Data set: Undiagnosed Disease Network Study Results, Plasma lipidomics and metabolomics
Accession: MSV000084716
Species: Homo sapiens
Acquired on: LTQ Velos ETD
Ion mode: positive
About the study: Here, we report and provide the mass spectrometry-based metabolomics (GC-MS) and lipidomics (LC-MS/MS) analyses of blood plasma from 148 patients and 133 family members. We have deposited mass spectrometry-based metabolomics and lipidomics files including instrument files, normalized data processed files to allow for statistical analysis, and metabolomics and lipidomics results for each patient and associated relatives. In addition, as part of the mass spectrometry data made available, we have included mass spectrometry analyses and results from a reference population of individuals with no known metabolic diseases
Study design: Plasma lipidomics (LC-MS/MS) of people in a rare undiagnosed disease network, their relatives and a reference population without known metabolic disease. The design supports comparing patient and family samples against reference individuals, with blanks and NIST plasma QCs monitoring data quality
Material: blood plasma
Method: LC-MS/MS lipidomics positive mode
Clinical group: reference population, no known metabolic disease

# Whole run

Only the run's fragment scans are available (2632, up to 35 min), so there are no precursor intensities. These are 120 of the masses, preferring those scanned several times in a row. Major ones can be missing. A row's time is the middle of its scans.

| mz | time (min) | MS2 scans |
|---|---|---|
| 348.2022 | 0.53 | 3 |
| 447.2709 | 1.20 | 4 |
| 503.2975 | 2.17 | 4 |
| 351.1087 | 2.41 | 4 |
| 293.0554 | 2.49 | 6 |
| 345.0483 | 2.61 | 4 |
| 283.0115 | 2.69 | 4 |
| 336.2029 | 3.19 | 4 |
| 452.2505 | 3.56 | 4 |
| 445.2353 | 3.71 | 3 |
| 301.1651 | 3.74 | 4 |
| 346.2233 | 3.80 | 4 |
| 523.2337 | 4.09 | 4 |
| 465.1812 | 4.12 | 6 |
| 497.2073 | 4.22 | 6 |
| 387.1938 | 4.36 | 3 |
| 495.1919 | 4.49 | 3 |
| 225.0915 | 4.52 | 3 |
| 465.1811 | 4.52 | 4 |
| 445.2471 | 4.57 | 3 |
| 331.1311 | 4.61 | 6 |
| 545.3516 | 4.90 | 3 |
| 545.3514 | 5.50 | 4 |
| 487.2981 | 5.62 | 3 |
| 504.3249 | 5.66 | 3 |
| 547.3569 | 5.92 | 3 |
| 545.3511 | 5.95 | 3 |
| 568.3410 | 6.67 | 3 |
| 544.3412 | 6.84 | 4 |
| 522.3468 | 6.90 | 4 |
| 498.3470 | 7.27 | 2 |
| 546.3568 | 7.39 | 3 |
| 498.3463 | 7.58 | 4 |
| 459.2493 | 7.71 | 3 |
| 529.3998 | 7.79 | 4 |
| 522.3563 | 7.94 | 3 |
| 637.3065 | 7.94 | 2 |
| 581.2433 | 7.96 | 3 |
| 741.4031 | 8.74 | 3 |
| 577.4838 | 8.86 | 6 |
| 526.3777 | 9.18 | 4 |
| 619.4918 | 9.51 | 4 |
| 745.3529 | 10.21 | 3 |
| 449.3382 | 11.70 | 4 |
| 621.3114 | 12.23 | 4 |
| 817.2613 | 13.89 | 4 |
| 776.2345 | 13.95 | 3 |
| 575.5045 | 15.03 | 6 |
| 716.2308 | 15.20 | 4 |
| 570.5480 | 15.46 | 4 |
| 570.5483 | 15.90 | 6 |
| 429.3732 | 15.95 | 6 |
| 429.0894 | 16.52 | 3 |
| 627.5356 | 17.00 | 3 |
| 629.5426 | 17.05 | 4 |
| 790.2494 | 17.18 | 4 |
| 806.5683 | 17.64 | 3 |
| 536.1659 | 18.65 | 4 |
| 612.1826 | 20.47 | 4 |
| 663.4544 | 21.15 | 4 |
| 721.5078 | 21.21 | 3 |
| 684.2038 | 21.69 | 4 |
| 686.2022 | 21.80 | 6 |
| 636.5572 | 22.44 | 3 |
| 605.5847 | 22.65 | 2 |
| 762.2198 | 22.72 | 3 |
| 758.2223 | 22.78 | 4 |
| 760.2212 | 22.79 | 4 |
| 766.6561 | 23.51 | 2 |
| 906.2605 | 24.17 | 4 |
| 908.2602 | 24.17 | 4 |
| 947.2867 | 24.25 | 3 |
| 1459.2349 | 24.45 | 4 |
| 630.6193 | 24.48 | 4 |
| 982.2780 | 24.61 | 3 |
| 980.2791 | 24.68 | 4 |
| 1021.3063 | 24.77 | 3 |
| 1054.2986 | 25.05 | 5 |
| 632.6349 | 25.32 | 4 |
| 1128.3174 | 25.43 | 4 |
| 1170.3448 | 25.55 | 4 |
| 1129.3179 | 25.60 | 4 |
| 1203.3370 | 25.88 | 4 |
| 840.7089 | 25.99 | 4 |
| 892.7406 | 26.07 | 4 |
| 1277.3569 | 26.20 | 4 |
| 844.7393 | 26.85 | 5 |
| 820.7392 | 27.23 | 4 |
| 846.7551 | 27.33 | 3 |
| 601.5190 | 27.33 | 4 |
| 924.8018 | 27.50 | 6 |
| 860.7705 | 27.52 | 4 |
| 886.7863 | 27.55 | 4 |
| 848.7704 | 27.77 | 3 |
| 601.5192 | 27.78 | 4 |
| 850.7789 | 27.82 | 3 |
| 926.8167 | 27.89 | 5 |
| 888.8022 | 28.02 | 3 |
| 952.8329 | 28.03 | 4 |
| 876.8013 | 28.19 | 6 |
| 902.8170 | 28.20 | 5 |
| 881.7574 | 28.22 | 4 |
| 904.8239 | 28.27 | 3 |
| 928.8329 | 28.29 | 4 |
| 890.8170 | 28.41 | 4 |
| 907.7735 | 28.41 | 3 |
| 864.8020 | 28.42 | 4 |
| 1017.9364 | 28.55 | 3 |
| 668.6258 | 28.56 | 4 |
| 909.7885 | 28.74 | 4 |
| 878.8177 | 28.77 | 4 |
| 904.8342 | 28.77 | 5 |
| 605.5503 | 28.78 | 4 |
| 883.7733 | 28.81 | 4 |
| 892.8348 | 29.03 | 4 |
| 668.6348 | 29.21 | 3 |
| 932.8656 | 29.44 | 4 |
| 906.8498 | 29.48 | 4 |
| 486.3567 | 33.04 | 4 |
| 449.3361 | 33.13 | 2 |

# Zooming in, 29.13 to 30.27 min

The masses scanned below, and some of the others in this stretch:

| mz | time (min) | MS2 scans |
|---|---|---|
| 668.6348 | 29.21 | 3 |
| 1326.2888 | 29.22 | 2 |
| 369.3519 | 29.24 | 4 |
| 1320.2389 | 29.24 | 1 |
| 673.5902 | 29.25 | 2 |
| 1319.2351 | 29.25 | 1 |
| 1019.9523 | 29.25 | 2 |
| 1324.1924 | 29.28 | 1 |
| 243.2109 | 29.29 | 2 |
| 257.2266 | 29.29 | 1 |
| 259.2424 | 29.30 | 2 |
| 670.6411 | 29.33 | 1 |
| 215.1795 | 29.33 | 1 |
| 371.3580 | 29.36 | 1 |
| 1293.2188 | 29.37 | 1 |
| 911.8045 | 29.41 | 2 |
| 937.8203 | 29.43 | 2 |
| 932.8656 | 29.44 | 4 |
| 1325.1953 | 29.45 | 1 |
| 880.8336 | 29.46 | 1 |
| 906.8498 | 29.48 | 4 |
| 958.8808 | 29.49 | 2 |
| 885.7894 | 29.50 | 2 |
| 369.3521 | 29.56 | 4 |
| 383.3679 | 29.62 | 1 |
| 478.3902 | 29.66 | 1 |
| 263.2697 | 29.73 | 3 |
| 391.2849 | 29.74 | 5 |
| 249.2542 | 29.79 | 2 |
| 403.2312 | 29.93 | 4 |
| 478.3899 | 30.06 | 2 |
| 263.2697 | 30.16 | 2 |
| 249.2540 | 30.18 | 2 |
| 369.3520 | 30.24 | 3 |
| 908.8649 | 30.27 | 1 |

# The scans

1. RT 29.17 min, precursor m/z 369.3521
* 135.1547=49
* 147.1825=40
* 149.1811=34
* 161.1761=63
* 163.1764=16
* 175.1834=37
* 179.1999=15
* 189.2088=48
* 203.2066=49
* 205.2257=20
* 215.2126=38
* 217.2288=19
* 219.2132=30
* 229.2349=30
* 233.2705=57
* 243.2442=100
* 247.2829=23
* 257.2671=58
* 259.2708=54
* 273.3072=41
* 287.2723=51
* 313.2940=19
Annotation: Composition C27H45+; not identified further. A better scan would help confirm this. Some main peaks are unassigned, so the spectrum may be mixed.

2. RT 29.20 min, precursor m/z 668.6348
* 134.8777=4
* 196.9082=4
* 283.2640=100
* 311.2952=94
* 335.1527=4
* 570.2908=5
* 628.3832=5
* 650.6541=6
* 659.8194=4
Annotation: A weak lead: CE 18:1, C45H78O2, [M+NH4]+. A better scan would help confirm this.
Peak formulas, by exact mass:
  283.2640 = C18H35O2+
  311.2952 = C20H39O2+

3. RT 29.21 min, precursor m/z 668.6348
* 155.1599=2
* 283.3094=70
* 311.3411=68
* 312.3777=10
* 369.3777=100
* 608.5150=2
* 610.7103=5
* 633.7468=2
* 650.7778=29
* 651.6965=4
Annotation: Composition C45H82NO2+; not identified further. A better scan would help confirm this. Some main peaks are unassigned, so the spectrum may be mixed.

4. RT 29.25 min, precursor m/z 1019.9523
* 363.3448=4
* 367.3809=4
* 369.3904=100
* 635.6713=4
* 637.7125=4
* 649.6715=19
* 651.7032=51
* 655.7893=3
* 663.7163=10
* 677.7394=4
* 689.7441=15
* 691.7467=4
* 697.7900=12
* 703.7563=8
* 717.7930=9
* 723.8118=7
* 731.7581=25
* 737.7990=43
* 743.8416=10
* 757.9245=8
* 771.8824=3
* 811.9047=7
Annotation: Ion formula probably C72H123O2+. A better scan would help confirm this. Some main peaks are unassigned, so the spectrum may be mixed.

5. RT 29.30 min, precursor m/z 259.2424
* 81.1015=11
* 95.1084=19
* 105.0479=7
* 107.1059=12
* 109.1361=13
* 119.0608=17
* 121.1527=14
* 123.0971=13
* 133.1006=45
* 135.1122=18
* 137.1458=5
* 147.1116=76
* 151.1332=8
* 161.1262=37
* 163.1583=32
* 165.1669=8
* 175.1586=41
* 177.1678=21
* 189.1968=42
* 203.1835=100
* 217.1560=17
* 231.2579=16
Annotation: Composition C19H31+; not identified further. A better scan would help confirm this. Some main peaks are unassigned, so the spectrum may be mixed.

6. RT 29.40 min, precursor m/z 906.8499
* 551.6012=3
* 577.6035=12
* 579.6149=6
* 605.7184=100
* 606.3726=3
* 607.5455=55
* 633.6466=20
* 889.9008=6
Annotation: Ion formula probably C57H112NO6+. A better scan would help confirm this.

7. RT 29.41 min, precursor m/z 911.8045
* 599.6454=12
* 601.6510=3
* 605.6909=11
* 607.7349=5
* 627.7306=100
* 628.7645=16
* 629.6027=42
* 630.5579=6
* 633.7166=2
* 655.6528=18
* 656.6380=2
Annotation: Composition C57H108NaO6+; not identified further. A better scan would help confirm this.

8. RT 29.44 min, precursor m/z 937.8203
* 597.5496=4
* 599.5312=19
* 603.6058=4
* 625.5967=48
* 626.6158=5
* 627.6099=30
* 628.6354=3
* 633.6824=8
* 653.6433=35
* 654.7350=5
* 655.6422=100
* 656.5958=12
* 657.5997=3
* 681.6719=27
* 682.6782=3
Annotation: Likely formula C59H110O6 ([M+Na]+, ion C59H110NaO6+). Likely class: Glycerolipids. A better scan would help confirm this.
Peak formulas, by exact mass:
  627.6099 = C43H79O2+
  653.6433 = C42H85O4+
  655.6422 = C45H83O2+

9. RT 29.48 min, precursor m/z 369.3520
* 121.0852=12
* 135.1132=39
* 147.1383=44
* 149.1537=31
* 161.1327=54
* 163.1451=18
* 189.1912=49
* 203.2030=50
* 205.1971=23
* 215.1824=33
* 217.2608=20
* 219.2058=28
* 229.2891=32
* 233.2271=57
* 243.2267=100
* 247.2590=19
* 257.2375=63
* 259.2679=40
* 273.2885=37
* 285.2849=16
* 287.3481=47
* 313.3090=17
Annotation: Ion formula probably C27H45+. A better scan would help confirm this. Some main peaks are unassigned, so the spectrum may be mixed.

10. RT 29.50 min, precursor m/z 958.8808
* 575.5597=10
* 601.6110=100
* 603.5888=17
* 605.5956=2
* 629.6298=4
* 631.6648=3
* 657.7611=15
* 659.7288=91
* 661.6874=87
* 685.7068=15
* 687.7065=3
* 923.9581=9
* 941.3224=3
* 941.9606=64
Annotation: Composition C61H116NO6+; not identified further. A better scan would help confirm this.

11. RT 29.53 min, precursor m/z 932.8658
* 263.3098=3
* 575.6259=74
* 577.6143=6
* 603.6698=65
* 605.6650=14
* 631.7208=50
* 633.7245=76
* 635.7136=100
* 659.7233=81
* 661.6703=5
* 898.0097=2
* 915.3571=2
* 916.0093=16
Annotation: Comes out with scan 8, and together they fit one molecule, C59H110O6, as [M+Na]+ there and [M+NH4]+ here. So this ion is probably C59H114NO6+.

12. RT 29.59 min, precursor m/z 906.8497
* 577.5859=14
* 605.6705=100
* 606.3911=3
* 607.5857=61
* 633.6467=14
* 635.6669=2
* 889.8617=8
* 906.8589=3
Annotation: Ion formula probably C57H112NO6+. A better scan would help confirm this.

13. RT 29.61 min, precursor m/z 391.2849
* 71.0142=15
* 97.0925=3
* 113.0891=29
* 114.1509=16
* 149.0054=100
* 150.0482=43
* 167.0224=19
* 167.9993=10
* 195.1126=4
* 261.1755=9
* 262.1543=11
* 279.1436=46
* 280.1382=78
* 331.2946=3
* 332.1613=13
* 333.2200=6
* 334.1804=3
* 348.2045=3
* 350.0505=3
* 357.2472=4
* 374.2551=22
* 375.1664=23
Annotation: Composition C24H39O4+; not identified further. A better scan would help confirm this. Some main peaks are unassigned, so the spectrum may be mixed.

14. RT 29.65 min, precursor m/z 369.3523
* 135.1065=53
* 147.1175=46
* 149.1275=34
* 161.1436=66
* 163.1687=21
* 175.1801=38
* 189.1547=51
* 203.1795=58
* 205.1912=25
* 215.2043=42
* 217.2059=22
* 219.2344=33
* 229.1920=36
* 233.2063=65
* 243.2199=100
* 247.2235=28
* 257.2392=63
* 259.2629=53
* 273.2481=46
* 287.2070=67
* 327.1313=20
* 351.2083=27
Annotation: Composition C27H45+; not identified further. A better scan would help confirm this. Some main peaks are unassigned, so the spectrum may be mixed.

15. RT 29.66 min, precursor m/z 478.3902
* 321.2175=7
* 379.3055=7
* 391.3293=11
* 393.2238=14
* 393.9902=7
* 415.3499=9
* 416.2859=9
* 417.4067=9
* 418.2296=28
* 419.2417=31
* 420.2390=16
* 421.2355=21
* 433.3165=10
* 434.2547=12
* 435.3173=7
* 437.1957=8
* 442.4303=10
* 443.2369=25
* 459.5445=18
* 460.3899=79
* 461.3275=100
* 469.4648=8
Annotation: Ion formula probably C29H52NO4+.

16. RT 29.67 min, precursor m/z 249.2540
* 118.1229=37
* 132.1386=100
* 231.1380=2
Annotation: Low-mass fragments fit 132.1386 C7H18NO+, 118.1229 C6H16NO+.

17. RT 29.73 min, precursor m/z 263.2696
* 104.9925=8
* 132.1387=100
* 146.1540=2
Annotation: Ion formula probably C14H35N2O2+.
Peak formulas, by exact mass:
  132.1387 = C7H18NO+

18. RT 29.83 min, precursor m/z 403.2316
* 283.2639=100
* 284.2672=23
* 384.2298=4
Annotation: Ion formula probably C20H35O8+. A better scan would help confirm this.

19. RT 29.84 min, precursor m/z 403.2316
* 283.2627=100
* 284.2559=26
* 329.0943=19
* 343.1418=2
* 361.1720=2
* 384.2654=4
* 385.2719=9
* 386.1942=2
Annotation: Ion formula probably C20H35O8+. A better scan would help confirm this.

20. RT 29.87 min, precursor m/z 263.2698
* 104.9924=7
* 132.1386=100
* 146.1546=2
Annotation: Ion formula probably C14H35N2O2+.
Peak formulas, by exact mass:
  132.1386 = C7H18NO+

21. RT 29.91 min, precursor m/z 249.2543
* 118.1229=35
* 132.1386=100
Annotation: Low-mass fragments fit 132.1386 C7H18NO+, 118.1229 C6H16NO+.

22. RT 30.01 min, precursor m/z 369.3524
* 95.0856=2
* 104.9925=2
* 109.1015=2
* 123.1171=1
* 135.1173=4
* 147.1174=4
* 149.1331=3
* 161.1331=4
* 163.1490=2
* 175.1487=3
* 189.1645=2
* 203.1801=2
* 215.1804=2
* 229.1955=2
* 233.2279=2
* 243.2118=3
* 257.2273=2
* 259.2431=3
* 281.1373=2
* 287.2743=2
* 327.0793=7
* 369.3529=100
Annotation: [M+H-H2O]+ of C27H46O; best candidate, uncertain: Cholesterol, CC(C)CCCC(C)C1CCC2C3CC=C4CC(O)CCC4(C)C3CCC12C. Likely class: Steroids and steroid derivatives.
Chance of each structure for C27H46O [M+H-H2O]+:
  Cholesterol, CC(C)CCCC(C)C1CCC2C3CC=C4CC(O)CCC4(C)C3CCC12C 0.59
  not listed 0.41
Peak formulas, by exact mass:
  95.0856 = C7H11+
  109.1015 = C8H13+
  123.1171 = C9H15+
  135.1173 = C10H15+
  147.1174 = C11H15+
  149.1331 = C11H17+
  161.1331 = C12H17+
  163.1490 = C12H19+
  175.1487 = C13H19+
  189.1645 = C14H21+
  203.1801 = C15H23+
  215.1804 = C16H23+
  229.1955 = C17H25+
  233.2279 = C17H29+
  243.2118 = C18H27+
  257.2273 = C19H29+
  259.2431 = C19H31+
  287.2743 = C21H35+
  369.3529 = precursor

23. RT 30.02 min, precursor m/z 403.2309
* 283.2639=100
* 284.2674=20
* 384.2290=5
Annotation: Ranked ion formulas (unconfirmed): C24H35O3S+, score 0.29.

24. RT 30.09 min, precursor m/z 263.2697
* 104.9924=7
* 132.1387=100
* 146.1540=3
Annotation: Ion formula probably C14H35N2O2+.
Peak formulas, by exact mass:
  132.1387 = C7H18NO+

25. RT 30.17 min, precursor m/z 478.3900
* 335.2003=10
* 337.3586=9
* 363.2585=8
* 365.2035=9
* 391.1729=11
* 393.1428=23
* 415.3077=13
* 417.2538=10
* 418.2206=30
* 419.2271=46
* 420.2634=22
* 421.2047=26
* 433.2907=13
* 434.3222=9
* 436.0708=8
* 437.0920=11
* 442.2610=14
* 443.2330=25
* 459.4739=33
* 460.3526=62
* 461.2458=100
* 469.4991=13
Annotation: Ion formula probably C29H52NO4+. A better scan would help confirm this.

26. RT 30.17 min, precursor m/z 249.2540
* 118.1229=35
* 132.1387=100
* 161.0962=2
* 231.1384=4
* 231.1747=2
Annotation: Low-mass fragments fit 132.1387 C7H18NO+, 118.1229 C6H16NO+.

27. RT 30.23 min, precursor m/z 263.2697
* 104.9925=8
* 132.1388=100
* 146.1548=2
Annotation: Ion formula probably C14H35N2O2+.
Peak formulas, by exact mass:
  132.1388 = C7H18NO+

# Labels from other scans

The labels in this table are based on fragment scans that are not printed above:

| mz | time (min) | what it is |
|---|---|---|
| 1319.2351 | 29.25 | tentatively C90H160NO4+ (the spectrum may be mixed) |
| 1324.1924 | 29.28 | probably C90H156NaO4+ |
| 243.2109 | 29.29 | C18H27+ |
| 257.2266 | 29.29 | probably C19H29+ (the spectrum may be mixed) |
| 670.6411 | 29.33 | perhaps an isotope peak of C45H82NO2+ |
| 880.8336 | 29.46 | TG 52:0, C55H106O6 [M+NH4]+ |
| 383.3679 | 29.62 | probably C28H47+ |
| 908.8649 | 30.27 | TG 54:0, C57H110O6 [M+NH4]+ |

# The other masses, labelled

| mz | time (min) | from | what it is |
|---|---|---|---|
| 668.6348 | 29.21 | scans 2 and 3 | tentatively CE 18:1, C45H78O2 [M+NH4]+ |
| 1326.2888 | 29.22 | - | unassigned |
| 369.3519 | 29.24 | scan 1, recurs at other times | probably C27H45+ (the spectrum may be mixed) (perhaps background, or a peak's tail) |
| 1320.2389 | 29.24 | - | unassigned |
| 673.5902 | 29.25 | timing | probably [M+Na]+ of the molecule that gives 668.6348 (tentatively CE 18:1) |
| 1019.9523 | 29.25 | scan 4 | tentatively C72H123O2+ (the spectrum may be mixed) |
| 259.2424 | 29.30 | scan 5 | probably C19H31+ (the spectrum may be mixed) |
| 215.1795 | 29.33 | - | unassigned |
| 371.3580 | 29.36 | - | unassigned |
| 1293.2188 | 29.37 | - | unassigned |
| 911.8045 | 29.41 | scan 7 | probably C57H108NaO6+ |
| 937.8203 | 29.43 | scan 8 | probably C59H110O6 [M+Na]+ |
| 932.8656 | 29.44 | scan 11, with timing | probably [M+NH4]+ of the molecule that gives 937.8203 (C59H110O6) |
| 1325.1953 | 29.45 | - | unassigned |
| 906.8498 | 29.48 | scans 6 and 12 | tentatively C57H112NO6+ |
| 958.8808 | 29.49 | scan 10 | probably C61H116NO6+ |
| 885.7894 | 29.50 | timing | probably [M+Na]+ of the molecule that gives 880.8336 (TG 52:0) |
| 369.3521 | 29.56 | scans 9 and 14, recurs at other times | tentatively C27H45+ (the spectrum may be mixed) (perhaps background, or a peak's tail) |
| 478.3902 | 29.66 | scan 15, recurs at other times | tentatively C29H52NO4+ (perhaps background, or a peak's tail) |
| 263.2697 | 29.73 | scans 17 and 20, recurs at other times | tentatively C14H35N2O2+ (perhaps background, or a peak's tail) |
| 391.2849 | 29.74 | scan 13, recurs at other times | probably C24H39O4+ (the spectrum may be mixed) (perhaps background, or a peak's tail) |
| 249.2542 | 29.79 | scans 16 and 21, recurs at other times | unassigned (perhaps background, or a peak's tail) |
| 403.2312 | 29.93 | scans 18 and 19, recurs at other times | tentatively C20H35O8+ (perhaps background, or a peak's tail) |
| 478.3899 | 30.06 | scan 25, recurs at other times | tentatively C29H52NO4+ (perhaps background, or a peak's tail) |
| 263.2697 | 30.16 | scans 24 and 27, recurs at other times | tentatively C14H35N2O2+ (perhaps background, or a peak's tail) |
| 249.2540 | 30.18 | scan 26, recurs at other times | unassigned (perhaps background, or a peak's tail) |
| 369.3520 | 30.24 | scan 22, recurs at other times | tentatively Cholesterol, C27H46O [M+H-H2O]+ (perhaps background, or a peak's tail) |

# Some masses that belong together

- At 29.21 min, 2 masses probably come from one molecule, tentatively CE 18:1 (C45H78O2): 668.6348 [M+NH4]+ and 673.5902 [M+Na]+.
- At 29.43 min, 2 masses probably come from one molecule, C59H110O6: 937.8203 [M+Na]+ and 932.8656 [M+NH4]+.
- At 29.46 min, 2 masses probably come from one molecule, TG 52:0 (C55H106O6): 880.8336 [M+NH4]+ and 885.7894 [M+Na]+.